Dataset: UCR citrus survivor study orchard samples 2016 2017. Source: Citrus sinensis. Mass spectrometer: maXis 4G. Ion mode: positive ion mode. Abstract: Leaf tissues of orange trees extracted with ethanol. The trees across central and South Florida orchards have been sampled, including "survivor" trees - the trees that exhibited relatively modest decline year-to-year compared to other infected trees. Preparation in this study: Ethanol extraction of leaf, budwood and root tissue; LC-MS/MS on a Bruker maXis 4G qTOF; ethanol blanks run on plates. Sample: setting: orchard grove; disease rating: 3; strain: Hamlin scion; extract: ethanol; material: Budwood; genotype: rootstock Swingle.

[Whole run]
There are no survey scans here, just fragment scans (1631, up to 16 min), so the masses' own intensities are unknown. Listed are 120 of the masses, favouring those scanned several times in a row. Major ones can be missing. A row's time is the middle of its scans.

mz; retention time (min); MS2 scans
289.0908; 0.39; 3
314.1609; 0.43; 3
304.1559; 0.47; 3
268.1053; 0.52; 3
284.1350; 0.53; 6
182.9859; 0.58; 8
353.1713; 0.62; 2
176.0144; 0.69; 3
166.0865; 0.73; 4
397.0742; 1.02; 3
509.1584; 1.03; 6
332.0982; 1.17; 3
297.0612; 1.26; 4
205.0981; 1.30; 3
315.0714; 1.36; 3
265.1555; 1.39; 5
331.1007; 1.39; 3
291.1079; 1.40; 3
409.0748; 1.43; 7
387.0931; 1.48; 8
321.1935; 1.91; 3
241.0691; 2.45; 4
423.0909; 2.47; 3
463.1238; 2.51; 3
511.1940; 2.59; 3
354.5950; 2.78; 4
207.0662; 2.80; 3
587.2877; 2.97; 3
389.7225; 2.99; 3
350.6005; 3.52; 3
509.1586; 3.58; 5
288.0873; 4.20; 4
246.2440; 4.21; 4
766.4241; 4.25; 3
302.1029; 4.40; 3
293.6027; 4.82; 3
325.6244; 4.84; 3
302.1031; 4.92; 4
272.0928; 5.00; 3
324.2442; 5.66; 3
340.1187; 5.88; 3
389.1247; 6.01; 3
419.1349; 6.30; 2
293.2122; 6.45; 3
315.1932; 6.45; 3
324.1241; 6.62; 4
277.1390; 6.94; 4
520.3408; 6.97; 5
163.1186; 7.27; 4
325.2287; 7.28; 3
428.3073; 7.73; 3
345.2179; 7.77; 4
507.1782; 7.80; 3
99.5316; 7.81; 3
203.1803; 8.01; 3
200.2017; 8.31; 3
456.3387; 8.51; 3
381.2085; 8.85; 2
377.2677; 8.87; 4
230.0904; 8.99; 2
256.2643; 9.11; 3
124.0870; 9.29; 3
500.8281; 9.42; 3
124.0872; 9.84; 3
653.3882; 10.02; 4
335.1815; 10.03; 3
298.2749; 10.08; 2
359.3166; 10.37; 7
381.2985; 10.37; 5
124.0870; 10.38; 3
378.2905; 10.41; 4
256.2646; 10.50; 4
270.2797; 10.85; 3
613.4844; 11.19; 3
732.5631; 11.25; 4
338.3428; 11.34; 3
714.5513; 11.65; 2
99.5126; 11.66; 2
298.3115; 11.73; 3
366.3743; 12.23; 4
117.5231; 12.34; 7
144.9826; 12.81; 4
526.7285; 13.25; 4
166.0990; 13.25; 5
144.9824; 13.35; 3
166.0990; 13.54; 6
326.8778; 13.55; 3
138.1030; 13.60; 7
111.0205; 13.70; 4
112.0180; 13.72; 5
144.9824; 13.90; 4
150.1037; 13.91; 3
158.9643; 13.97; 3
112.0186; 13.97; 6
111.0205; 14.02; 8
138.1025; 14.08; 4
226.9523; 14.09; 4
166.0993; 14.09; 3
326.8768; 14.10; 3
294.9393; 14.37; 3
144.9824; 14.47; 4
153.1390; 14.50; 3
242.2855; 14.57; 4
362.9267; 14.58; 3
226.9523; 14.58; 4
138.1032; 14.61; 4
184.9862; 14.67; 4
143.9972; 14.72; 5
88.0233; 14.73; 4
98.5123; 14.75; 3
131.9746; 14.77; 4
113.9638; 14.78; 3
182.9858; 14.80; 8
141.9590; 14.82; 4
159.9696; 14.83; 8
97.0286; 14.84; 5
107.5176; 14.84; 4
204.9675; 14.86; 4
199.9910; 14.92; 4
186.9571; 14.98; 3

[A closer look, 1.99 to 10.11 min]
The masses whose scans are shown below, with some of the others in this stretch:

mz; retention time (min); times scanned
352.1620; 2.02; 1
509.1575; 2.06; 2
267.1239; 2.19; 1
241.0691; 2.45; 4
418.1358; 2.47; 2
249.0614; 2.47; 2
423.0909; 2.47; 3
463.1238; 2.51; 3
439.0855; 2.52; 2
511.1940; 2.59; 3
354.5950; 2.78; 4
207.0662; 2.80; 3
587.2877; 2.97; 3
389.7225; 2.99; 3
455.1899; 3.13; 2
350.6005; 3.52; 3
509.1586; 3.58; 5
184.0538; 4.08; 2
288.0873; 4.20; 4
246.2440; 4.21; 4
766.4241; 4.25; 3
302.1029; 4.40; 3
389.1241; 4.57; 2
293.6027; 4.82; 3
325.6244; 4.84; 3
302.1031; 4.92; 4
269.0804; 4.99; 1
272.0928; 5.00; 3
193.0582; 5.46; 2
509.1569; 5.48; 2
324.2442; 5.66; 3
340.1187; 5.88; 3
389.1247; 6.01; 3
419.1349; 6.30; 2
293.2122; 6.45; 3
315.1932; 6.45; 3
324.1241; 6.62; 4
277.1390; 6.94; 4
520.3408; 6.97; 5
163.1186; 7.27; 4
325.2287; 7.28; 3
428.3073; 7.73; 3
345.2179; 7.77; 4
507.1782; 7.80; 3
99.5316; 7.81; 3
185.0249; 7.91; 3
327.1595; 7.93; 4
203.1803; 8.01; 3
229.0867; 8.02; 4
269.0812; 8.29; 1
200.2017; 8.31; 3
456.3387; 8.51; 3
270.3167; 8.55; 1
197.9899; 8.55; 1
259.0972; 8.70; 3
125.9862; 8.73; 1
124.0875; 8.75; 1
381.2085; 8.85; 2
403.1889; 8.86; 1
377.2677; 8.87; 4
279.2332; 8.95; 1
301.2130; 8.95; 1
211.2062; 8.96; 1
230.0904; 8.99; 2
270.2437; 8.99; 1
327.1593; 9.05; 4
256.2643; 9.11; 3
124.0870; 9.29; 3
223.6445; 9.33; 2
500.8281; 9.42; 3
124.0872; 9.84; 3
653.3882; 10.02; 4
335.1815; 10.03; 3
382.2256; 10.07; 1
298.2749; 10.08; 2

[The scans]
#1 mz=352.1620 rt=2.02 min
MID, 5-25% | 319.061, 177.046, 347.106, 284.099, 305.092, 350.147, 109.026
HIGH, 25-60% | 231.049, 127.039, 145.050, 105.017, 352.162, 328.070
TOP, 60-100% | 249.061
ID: Ion C14H26NO9+, likely [M+NH4]+ of C14H22O9; structure open. This scan alone may not settle the call.
Peaks:
  m/z 352.162 precursor
  m/z 284.099 C9H18NO9+ (C5H8 lost)
  m/z 249.061 C9H13O8+
  m/z 145.050 C6H9O4+
  m/z 127.039 C6H7O3+
  m/z 105.017 C3H5O4+

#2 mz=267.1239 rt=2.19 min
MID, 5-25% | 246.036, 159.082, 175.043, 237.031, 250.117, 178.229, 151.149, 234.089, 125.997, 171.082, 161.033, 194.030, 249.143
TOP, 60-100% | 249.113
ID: The ion is C14H19O5+. This scan alone may not settle the call.
Peaks:
  m/z 249.113 C14H17O4+ (H2O lost)

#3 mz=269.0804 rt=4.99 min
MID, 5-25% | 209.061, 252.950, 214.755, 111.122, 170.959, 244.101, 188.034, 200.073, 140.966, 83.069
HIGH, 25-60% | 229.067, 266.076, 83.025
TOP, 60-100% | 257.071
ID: Ion formula probably C16H13O4+. This ion alone may not settle the call. Some main peaks are unassigned, so the spectrum may be mixed.

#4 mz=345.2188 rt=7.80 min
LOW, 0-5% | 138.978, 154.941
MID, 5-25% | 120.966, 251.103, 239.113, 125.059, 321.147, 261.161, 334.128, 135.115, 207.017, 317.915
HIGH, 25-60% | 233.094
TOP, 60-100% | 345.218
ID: Ion formula probably C16H35NaO4P+. This scan alone may not settle the call.

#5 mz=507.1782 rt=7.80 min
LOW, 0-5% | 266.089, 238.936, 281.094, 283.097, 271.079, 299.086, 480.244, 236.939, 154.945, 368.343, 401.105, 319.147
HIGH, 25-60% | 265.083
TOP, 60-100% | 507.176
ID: Ion formula probably C30H28NaO6+. This scan alone may not settle the call.
Peaks:
  m/z 507.176 precursor
  m/z 299.086 C15H16NaO5+
  m/z 283.097 C17H15O4+
  m/z 265.083 C15H14NaO3+

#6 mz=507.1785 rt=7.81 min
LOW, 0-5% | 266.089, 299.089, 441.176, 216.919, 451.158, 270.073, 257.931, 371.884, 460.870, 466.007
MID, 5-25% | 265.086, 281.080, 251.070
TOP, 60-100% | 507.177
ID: Ion formula probably C30H28NaO6+. This scan alone may not settle the call.
Peaks:
  m/z 507.177 precursor
  m/z 265.086 C17H13O3+
  m/z 251.070 C16H11O3+

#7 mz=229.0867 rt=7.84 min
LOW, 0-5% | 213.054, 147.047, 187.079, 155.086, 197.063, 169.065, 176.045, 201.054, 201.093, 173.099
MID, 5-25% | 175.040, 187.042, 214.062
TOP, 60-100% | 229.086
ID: Ion C14H13O3+, likely [M+H]+ of C14H12O3; structure open. Likely class: Coumarins and derivatives. This scan alone may not settle the call.
Peaks:
  m/z 229.086 precursor
  m/z 213.054 C13H9O3+ (CH4 lost)
  m/z 201.054 C12H9O3+ (C2H4 lost)
  m/z 175.040 C10H7O3+ (C4H6 lost)
  m/z 169.065 C12H9O+ (C2H4O2 lost)
  m/z 155.086 C12H11+ (C2H2O3 lost)
Possible structures for C14H12O3 [M+H]+ (probability):
  Seselin, CC1(C)C=Cc2c(ccc3ccc(=O)oc23)O1 (8%)
  angenomalin, C=C(C)C1Cc2c(ccc3ccc(=O)oc23)O1 (7%)
  not listed (85%)

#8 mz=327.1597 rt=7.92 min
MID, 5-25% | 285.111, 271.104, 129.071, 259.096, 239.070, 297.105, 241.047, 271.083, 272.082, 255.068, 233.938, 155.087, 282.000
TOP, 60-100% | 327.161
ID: Mass differences fit C3H6 to 285.111, C5H8 to 259.096. No formula scored well. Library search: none.

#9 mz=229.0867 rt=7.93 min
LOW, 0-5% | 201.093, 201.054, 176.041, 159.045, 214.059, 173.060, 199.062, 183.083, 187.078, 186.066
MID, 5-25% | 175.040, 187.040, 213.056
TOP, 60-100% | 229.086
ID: The ion is C14H13O3+. This scan alone may not settle the call.

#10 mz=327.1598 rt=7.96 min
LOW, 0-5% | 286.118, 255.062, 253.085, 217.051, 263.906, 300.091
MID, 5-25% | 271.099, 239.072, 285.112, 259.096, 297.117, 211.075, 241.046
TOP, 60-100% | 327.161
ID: Ion formula probably C20H23O4+.

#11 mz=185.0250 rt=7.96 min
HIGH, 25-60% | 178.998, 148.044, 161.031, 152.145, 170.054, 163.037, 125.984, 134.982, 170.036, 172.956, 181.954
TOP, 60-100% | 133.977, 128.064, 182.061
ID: No formula scored well. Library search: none.

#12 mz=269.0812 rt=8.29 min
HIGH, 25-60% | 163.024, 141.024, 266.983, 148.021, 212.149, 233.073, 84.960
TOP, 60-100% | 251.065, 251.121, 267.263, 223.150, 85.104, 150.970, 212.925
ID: Ion formula probably C16H13O4+. Some main peaks are unassigned, so the spectrum may be mixed.

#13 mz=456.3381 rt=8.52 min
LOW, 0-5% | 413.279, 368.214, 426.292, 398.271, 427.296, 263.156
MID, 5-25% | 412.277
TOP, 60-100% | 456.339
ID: Likely ethyl violet, CCN(CC)c1ccc(C(=C2C=CC(=[N+](CC)CC)C=C2)c2ccc(N(CC)CC)cc2)cc1 (C31H42N3, [M]+).
Peaks:
  m/z 456.339 precursor
  m/z 426.292 C29H36N3+ (C2H6 lost)
  m/z 412.277 C28H34N3+ (C3H8 lost)
Possible structures for C31H42N3 [M]+ (probability):
  ethyl violet, CCN(CC)c1ccc(C(=C2C=CC(=[N+](CC)CC)C=C2)c2ccc(N(CC)CC)cc2)cc1 (81%)
  not listed (19%)

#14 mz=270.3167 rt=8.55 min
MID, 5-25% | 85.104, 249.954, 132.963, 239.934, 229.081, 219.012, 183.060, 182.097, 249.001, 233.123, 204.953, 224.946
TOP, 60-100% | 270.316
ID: The ion is C18H40N+. This scan alone may not settle the call.

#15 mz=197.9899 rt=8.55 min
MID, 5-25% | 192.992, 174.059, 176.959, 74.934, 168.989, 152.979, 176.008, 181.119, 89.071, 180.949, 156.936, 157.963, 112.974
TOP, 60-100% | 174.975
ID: Likely inorganic or metal-containing ion. This scan alone may not settle the call.

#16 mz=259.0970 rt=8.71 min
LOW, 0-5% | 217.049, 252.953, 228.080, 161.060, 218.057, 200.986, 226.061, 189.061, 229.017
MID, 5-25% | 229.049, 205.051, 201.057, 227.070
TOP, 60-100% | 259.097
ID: The ion is C15H15O4+.

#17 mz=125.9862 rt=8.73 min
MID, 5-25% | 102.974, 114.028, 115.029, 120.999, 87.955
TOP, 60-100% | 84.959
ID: Likely iron adduct ion: FeC3H6N2+. This scan alone may not settle the call.

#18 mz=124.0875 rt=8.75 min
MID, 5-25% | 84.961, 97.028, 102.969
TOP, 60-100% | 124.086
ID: Ion formula probably C6H10N3+. This scan alone may not settle the call.

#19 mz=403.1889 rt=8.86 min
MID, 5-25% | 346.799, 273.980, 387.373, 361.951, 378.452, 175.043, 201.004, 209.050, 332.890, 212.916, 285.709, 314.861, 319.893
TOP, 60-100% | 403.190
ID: Ion formula probably C24H28NaO4+. This ion alone may not settle the call.

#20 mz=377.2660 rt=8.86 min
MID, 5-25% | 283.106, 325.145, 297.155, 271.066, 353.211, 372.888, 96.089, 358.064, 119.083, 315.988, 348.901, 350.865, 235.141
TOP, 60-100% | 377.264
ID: Ion formula probably C21H38NaO4+. This ion alone may not settle the call.

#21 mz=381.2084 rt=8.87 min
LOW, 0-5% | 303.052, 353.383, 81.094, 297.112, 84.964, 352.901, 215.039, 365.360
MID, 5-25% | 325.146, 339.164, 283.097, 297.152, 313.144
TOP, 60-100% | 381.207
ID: Ion formula probably C24H29O4+. This scan alone may not settle the call.

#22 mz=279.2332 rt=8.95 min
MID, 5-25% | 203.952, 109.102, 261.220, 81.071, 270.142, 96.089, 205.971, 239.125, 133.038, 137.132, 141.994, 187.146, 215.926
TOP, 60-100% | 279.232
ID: Ion formula probably C18H31O2+.

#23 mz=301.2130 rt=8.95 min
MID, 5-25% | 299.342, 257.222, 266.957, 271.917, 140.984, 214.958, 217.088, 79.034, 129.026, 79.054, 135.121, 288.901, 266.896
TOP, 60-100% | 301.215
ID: The ion is C18H30NaO2+. This ion alone may not settle the call.

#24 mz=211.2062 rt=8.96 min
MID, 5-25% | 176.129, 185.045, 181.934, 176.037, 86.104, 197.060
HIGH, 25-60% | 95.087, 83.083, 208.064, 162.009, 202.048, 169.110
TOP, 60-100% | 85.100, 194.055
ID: Ion formula probably C14H27O+. Some main peaks are unassigned, so the spectrum may be mixed.

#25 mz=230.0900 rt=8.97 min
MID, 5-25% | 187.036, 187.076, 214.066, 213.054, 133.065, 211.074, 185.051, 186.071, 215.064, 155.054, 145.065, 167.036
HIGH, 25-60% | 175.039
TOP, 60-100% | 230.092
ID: Ion formula probably C14H13O3+. What was isolated is the M+1 isotope of that ion.

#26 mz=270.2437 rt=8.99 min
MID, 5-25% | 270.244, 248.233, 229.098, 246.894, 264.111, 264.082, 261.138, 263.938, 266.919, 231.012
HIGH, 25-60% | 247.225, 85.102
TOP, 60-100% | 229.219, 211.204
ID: Ion formula probably C16H32NO2+. Some main peaks are unassigned, so the spectrum may be mixed.

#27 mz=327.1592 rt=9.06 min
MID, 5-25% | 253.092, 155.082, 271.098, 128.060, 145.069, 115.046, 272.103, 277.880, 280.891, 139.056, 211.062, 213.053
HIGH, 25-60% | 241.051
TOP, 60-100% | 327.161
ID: The ion is C20H23O4+.

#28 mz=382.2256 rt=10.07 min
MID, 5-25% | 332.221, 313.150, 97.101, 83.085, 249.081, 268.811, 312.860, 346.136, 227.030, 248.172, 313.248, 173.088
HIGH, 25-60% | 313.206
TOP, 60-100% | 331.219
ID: Fragments with one fitting formula: 97.101 C7H13+, 83.085 C6H11+. No formula scored well. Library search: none.

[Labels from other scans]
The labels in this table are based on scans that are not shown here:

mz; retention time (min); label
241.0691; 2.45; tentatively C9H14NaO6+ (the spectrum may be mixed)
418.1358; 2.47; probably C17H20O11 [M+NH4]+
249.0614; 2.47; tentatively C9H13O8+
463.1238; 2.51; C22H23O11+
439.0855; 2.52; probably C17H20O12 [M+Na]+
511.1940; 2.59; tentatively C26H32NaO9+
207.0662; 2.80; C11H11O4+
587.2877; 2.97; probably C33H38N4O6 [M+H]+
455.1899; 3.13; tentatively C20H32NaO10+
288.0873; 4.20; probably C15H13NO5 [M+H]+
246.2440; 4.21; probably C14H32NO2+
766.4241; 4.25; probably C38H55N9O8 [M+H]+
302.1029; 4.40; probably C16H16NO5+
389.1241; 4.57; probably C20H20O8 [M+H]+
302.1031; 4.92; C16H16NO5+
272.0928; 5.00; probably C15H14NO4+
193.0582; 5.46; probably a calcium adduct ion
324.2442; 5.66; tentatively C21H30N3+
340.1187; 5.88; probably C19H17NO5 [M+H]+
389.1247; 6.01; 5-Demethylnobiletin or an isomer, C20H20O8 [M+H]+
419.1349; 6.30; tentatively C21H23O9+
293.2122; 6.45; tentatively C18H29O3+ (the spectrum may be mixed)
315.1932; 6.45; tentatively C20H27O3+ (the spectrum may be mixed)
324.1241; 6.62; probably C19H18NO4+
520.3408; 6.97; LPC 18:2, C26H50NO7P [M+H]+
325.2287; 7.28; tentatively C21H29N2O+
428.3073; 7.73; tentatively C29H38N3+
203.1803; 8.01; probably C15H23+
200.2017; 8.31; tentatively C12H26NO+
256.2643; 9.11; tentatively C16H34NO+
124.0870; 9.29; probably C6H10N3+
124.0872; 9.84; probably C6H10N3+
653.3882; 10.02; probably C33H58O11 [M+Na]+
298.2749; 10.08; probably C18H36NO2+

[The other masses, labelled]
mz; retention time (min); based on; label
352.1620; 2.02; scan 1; probably C14H22O9 [M+NH4]+
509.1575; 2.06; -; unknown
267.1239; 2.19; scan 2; probably C14H19O5+
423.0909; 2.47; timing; probably [M+Na]+ of the molecule that gives 418.1358 (C17H20O11)
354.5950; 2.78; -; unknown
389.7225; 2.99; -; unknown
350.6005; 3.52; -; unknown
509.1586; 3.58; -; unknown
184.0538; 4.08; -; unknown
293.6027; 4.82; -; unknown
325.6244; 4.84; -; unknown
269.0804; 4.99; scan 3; tentatively C16H13O4+ (the spectrum may be mixed)
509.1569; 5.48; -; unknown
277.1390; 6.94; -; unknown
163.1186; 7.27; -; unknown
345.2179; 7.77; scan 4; tentatively C16H35NaO4P+
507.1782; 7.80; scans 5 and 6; tentatively C30H28NaO6+
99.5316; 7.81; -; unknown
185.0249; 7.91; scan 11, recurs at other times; unknown (perhaps background, or a peak's tail)
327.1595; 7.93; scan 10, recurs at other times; tentatively C20H23O4+ (perhaps background, or a peak's tail)
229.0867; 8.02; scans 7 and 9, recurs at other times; probably C14H12O3 [M+H]+ (perhaps background, or a peak's tail)
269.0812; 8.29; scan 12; tentatively C16H13O4+ (the spectrum may be mixed)
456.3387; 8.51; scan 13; likely ethyl violet, C31H42N3 [M]+, usually a lab contaminant
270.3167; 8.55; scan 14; probably C18H40N+
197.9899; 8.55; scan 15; probably an inorganic or metal-containing ion
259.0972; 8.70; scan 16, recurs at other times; probably C15H15O4+ (perhaps background, or a peak's tail)
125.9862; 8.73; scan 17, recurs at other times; probably an iron adduct ion (perhaps background, or a peak's tail)
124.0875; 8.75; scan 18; tentatively C6H10N3+
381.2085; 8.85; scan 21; tentatively C24H29O4+
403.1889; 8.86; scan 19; tentatively C24H28NaO4+
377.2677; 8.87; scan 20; tentatively C21H38NaO4+
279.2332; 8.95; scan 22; tentatively C18H31O2+
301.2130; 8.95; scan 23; probably C18H30NaO2+
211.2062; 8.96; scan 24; tentatively C14H27O+ (the spectrum may be mixed)
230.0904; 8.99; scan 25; perhaps an isotope peak of C14H13O3+
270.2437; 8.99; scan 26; tentatively C16H32NO2+ (the spectrum may be mixed)
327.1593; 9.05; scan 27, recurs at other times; probably C20H23O4+ (perhaps background, or a peak's tail)
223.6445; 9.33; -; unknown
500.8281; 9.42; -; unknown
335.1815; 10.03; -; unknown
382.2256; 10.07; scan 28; unknown

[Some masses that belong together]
- At 2.47 min, 2 masses probably come from one molecule, C17H20O11: 418.1358 [M+NH4]+ and 423.0909 [M+Na]+.